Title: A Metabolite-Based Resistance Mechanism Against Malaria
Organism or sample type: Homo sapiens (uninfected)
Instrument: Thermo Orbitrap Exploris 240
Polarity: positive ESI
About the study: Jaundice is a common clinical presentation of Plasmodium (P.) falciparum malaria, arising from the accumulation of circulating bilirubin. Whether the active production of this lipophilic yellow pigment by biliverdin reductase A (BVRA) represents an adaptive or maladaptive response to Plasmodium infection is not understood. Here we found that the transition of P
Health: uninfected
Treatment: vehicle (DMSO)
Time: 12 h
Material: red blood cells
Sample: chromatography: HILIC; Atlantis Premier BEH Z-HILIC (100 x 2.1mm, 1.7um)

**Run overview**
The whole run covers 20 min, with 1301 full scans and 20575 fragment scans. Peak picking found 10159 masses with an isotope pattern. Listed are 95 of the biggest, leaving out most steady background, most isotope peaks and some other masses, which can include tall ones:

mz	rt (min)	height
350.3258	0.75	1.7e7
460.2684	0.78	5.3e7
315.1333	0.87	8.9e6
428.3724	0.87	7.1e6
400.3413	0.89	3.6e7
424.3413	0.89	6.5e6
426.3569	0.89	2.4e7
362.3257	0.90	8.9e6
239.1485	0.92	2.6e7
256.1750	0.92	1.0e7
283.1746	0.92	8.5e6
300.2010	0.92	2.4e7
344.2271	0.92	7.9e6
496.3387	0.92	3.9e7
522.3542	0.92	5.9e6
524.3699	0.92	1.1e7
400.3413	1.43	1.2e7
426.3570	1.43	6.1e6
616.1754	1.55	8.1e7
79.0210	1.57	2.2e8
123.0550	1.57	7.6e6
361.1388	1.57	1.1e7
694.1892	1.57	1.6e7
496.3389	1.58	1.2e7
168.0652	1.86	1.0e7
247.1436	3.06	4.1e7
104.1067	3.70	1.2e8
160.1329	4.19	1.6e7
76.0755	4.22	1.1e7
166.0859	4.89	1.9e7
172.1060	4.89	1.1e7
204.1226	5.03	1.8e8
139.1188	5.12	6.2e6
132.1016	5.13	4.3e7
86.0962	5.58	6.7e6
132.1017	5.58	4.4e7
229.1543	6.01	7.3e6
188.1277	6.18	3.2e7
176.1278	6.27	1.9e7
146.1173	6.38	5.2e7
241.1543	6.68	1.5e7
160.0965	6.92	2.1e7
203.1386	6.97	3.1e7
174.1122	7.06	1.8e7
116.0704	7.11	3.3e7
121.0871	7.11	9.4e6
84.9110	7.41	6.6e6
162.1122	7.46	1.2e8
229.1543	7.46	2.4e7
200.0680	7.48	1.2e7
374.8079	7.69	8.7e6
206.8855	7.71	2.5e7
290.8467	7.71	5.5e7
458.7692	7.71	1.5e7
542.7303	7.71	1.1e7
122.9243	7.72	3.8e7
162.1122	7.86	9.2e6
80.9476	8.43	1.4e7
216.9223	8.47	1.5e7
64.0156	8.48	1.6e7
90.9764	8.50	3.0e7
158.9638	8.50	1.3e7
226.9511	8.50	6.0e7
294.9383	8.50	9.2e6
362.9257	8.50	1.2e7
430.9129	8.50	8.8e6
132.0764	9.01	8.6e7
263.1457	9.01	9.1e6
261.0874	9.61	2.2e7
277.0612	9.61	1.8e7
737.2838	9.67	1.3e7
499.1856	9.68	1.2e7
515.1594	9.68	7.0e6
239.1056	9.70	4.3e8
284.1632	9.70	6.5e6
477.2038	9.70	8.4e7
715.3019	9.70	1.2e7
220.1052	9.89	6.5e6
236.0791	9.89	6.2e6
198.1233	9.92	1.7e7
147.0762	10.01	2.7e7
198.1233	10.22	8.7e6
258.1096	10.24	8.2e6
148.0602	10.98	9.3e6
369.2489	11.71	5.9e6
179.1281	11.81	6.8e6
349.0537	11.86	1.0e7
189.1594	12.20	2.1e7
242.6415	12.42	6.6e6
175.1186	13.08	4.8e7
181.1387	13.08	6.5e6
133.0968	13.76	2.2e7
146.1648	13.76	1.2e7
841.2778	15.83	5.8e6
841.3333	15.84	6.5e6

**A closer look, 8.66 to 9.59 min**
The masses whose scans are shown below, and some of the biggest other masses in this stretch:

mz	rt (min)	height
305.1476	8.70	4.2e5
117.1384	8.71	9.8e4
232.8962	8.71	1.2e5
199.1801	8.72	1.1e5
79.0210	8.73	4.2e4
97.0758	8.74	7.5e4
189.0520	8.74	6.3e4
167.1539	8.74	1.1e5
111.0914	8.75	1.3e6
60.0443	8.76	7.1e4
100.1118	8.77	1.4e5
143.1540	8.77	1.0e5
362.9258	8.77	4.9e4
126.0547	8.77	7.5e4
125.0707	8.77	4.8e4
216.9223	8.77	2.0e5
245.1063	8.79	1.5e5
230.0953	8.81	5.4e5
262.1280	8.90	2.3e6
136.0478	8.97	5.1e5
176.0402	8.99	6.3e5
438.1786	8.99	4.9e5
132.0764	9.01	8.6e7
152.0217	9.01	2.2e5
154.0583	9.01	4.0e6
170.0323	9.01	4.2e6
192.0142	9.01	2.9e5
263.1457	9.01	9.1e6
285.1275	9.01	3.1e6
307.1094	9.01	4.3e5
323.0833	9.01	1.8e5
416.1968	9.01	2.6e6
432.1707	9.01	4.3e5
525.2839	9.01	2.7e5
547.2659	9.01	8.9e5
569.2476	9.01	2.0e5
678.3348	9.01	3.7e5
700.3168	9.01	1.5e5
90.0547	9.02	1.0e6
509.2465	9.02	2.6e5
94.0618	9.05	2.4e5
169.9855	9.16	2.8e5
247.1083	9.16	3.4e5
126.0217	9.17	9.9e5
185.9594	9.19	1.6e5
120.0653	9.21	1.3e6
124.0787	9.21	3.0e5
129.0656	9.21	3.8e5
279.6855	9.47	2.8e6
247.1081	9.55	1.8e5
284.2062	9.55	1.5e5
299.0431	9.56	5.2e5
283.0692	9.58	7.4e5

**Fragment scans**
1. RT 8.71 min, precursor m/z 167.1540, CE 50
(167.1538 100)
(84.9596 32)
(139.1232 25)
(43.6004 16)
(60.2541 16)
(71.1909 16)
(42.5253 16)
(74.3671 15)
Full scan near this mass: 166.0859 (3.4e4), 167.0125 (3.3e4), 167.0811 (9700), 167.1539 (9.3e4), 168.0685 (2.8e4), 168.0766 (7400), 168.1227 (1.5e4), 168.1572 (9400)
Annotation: Composition C10H19N2+; not identified further. This scan alone may not settle the call.

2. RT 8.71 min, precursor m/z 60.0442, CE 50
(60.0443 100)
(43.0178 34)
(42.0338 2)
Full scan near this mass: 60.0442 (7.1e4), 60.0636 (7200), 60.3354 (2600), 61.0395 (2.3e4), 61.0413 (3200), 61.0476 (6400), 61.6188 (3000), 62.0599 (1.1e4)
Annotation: Composition C2H6NO+; not identified further. Class: Carboximidic acids and derivatives.
Peaks: 42.0338: C2H4N+ loss of H2O | 43.0178: C2H3O+ loss of NH3 | 60.0443: C2H6NO+ precursor

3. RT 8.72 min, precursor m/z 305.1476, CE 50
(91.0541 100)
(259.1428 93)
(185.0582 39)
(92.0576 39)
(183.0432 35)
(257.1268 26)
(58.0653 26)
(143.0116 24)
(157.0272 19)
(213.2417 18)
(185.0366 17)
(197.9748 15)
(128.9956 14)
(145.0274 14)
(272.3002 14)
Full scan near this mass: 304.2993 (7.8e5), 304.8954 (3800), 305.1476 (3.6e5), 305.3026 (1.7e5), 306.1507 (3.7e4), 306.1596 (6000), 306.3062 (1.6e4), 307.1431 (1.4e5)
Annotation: Precursor loses CH2O2 to 259.1428. Low-mass fragments fit 91.0541 C7H7+, 58.0653 C3H8N+. No confident formula. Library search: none.

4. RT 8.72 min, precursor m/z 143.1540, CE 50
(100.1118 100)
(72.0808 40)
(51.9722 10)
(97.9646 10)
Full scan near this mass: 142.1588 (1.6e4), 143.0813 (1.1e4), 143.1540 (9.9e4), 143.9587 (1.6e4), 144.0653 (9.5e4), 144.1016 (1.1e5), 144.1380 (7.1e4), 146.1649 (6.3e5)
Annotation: C8H19N2+; most likely C8H18N2 as [M+H]+. No structure assigned.
Peaks: 72.0808: C4H10N+ loss of C4H9N | 100.1118: C6H14N+ loss of C2H5N

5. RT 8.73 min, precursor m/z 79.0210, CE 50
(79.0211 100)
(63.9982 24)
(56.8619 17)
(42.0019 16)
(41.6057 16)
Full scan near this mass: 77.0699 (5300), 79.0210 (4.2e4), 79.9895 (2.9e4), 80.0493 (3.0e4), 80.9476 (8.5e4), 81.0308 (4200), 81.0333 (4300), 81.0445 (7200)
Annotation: Composition C2H7OS+; not identified further. This scan alone may not settle the call.

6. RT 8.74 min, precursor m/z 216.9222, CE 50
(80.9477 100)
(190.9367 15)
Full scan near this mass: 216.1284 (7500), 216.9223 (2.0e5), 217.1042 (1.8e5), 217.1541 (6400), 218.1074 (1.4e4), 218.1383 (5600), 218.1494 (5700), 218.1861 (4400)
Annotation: Probably not a sample metabolite as such: salt cluster ion, C2H2O4ClNa4+. This scan alone may not settle the call.

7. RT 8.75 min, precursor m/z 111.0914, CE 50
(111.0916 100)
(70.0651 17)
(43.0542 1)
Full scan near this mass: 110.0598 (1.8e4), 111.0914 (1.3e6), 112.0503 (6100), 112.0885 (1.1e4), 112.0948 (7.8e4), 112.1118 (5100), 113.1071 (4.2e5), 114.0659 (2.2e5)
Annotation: Composition C6H11N2+; not identified further. This scan alone may not settle the call.
Peaks: 43.0542: C3H7+ loss of C3H4N2 | 70.0651: C4H8N+ loss of C2H3N | 111.0916: C6H11N2+ precursor

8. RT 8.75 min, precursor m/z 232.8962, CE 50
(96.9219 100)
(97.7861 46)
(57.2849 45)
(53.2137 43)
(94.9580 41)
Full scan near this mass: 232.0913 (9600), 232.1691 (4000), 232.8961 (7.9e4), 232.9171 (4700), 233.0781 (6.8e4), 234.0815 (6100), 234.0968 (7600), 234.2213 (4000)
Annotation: Probably not a sample metabolite as such: salt cluster ion, C2O2ClF3Na2K+. This scan alone may not settle the call.

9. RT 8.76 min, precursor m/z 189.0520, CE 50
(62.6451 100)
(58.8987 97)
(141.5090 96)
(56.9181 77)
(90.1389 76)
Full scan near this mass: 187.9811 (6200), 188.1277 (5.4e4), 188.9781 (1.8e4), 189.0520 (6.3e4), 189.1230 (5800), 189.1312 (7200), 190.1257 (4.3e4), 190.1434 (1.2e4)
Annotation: Composition C6H14KO4+; not identified further. This ion alone may not settle the call. Much of the strong signal is not assigned to this ion.

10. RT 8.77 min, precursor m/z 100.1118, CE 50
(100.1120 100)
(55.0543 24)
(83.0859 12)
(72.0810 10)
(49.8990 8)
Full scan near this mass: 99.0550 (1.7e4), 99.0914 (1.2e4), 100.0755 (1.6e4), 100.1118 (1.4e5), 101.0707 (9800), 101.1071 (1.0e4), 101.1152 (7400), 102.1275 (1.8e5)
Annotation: C6H14N+; most likely C6H13N as [M+H]+. No structure assigned. Class: Organonitrogen compounds.
Peaks: 55.0543: C4H7+ loss of C2H7N | 72.0810: C4H10N+ loss of C2H4 | 83.0859: C6H11+ loss of NH3 | 100.1120: C6H14N+ precursor
Candidates for C6H13N [M+H]+, with the chance of each: 0.24 Cyclohexylamine, NC1CCCCC1 | 0.08 1,2-dimethylcyclobutan-1-amine, CC1CCC1(C)N | 0.03 2-ethyl-3-methylcyclopropan-1-amine, CCC1C(C)C1N | 0.65 something else

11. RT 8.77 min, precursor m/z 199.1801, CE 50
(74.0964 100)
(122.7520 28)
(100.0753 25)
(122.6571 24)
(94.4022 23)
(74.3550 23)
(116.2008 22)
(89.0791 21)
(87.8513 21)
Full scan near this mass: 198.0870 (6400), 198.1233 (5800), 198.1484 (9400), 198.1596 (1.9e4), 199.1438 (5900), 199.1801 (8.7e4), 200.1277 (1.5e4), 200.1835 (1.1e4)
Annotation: C11H23N2O+; most likely C11H22N2O as [M+H]+. No structure assigned. Much of the strong signal is not assigned to this ion.

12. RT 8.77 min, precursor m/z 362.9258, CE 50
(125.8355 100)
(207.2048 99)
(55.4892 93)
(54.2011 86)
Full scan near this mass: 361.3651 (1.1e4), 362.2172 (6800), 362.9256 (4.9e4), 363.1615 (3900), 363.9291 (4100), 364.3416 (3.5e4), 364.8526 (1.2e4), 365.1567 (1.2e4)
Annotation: Reads as salt cluster ion. This scan alone may not settle the call.

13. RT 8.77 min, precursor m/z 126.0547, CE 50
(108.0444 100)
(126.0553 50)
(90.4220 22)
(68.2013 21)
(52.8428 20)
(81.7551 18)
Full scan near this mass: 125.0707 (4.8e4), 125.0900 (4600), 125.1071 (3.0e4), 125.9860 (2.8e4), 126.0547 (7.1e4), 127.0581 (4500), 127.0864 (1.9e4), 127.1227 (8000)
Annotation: C6H8NO2+; most likely C6H7NO2 as [M+H]+. No structure assigned. This scan alone may not settle the call.
Peaks: 108.0444: C6H6NO+ loss of H2O | 126.0553: C6H8NO2+ precursor

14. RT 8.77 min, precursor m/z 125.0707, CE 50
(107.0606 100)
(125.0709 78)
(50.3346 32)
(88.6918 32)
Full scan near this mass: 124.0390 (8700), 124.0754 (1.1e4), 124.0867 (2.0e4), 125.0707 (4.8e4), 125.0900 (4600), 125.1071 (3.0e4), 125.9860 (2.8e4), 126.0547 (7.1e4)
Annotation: [M+H]+ of C6H8N2O, probably 2,4-diaminophenol, Nc1ccc(O)c(N)c1. This scan alone may not settle the call.
Peaks: 107.0606: C6H7N2+ loss of H2O | 125.0709: C6H9N2O+ precursor
Candidates for C6H8N2O [M+H]+, with the chance of each: 0.72 2,4-diaminophenol, Nc1ccc(O)c(N)c1 | 0.28 something else

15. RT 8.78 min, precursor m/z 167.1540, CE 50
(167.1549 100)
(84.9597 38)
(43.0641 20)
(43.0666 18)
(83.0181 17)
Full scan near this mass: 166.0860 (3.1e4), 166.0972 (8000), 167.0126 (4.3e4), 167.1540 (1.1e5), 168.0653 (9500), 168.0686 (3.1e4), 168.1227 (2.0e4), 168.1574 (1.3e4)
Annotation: Best ion formula, uncertain: C10H19N2+.

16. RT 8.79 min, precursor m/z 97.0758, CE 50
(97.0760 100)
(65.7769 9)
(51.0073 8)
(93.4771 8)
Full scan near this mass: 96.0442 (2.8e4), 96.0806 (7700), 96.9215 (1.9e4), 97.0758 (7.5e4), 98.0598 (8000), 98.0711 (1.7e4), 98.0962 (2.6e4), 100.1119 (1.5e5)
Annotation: Composition C5H9N2+; not identified further. This scan alone may not settle the call.

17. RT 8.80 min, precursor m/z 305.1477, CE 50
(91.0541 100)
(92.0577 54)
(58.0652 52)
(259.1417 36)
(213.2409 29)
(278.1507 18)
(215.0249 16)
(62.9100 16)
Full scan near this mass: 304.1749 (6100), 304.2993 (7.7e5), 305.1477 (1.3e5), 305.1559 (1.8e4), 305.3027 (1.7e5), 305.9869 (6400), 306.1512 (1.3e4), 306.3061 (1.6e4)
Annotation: Precursor loses CH2O2 to 259.1417. Low-mass fragments fit 91.0541 C7H7+, 58.0652 C3H8N+. No confident formula. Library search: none. The spectrum may be mixed.

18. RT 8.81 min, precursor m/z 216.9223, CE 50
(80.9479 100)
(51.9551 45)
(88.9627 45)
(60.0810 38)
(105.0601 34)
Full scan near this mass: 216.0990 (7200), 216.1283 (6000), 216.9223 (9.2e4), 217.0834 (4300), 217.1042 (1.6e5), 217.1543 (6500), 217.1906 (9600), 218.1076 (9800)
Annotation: Reads as inorganic or metal-containing ion. The spectrum may be mixed.

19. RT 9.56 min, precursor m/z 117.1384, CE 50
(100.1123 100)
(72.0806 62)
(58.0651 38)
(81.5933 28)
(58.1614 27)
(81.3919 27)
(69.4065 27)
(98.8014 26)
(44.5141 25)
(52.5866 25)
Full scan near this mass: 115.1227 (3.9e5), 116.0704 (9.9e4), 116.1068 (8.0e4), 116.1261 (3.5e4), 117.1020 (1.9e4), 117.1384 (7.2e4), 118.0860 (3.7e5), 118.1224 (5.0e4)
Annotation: C6H17N2+; most likely C6H16N2 as [M+H]+. No structure assigned. Class: Organonitrogen compounds.
Peaks: 58.0651: C3H8N+ loss of C3H9N | 72.0806: C4H10N+ loss of C2H7N | 100.1123: C6H14N+ loss of NH3

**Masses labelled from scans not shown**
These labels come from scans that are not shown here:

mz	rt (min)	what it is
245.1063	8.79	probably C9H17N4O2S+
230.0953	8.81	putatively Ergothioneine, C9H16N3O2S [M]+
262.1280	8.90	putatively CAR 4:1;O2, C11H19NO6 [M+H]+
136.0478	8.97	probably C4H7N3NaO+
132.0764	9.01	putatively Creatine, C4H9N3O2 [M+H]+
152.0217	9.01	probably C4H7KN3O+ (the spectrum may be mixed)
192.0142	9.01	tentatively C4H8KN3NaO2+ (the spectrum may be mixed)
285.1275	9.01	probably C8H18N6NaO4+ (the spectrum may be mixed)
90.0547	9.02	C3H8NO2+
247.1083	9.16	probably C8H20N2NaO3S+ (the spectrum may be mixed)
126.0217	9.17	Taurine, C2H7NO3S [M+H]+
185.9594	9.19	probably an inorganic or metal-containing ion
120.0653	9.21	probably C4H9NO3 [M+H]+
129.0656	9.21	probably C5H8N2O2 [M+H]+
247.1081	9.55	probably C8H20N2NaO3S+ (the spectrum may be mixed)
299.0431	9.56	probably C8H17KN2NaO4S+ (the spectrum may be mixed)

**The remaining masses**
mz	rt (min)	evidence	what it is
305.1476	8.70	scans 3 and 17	unassigned
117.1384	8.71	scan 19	probably C6H16N2 [M+H]+
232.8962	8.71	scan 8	probably a salt cluster ion
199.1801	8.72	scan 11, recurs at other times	probably C11H22N2O [M+H]+ (the spectrum may be mixed) (perhaps background, or a peak's tail)
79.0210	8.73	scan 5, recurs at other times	probably C2H7OS+ (perhaps background, or a peak's tail)
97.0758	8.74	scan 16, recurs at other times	probably C5H9N2+ (perhaps background, or a peak's tail)
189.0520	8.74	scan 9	probably C6H14KO4+ (the spectrum may be mixed)
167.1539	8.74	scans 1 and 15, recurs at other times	probably C10H19N2+ (perhaps background, or a peak's tail)
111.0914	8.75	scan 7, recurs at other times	probably C6H11N2+ (perhaps background, or a peak's tail)
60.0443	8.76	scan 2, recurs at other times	C2H6NO+ (perhaps background, or a peak's tail)
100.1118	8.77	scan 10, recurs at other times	probably C6H13N [M+H]+ (perhaps background, or a peak's tail)
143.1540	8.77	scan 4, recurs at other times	probably C8H18N2 [M+H]+ (perhaps background, or a peak's tail)
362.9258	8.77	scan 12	probably a salt cluster ion
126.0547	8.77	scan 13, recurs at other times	probably C6H7NO2 [M+H]+ (perhaps background, or a peak's tail)
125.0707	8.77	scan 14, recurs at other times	likely 2,4-diaminophenol, C6H8N2O [M+H]+ (perhaps background, or a peak's tail)
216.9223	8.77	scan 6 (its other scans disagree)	probably a salt cluster ion
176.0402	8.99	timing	probably [M+2Na-H]+ of the molecule that gives 132.0764 (putatively Creatine)
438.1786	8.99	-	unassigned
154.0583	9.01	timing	probably [M+Na]+ of the molecule that gives 132.0764 (putatively Creatine)
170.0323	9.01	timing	probably [M+K]+ of the molecule that gives 132.0764 (putatively Creatine)
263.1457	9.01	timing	probably [2M+H]+ of the molecule that gives 132.0764 (putatively Creatine)
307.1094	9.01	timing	probably [M+2Na-H]+ of the molecule that gives 285.1275 (C8H18N6O4)
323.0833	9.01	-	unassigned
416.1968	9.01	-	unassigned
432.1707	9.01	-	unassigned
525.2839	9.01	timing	probably [2M+H]+ of the molecule that gives 285.1275 (C8H18N6O4)
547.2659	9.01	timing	probably [2M+Na]+ of the molecule that gives 285.1275 (C8H18N6O4)
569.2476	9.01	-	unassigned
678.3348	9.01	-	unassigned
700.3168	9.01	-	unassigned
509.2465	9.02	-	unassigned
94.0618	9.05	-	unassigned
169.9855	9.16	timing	probably [M+2Na-H]+ of the molecule that gives 126.0217 (Taurine)
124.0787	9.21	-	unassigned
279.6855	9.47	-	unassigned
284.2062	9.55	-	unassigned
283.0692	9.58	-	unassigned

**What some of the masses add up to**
- At 9.01 min, 5 masses probably come from one molecule, putatively Creatine (C4H9N3O2): 132.0764 [M+H]+, 154.0583 [M+Na]+, 170.0323 [M+K]+, 176.0402 [M+2Na-H]+ and 263.1457 [2M+H]+.
- At 9.01 min, 4 masses probably come from one molecule, C8H18N6O4: 285.1275 [M+Na]+, 307.1094 [M+2Na-H]+, 525.2839 [2M+H]+ and 547.2659 [2M+Na]+.
- At 9.17 min, 2 masses probably come from one molecule, Taurine (C2H7NO3S): 126.0217 [M+H]+ and 169.9855 [M+2Na-H]+.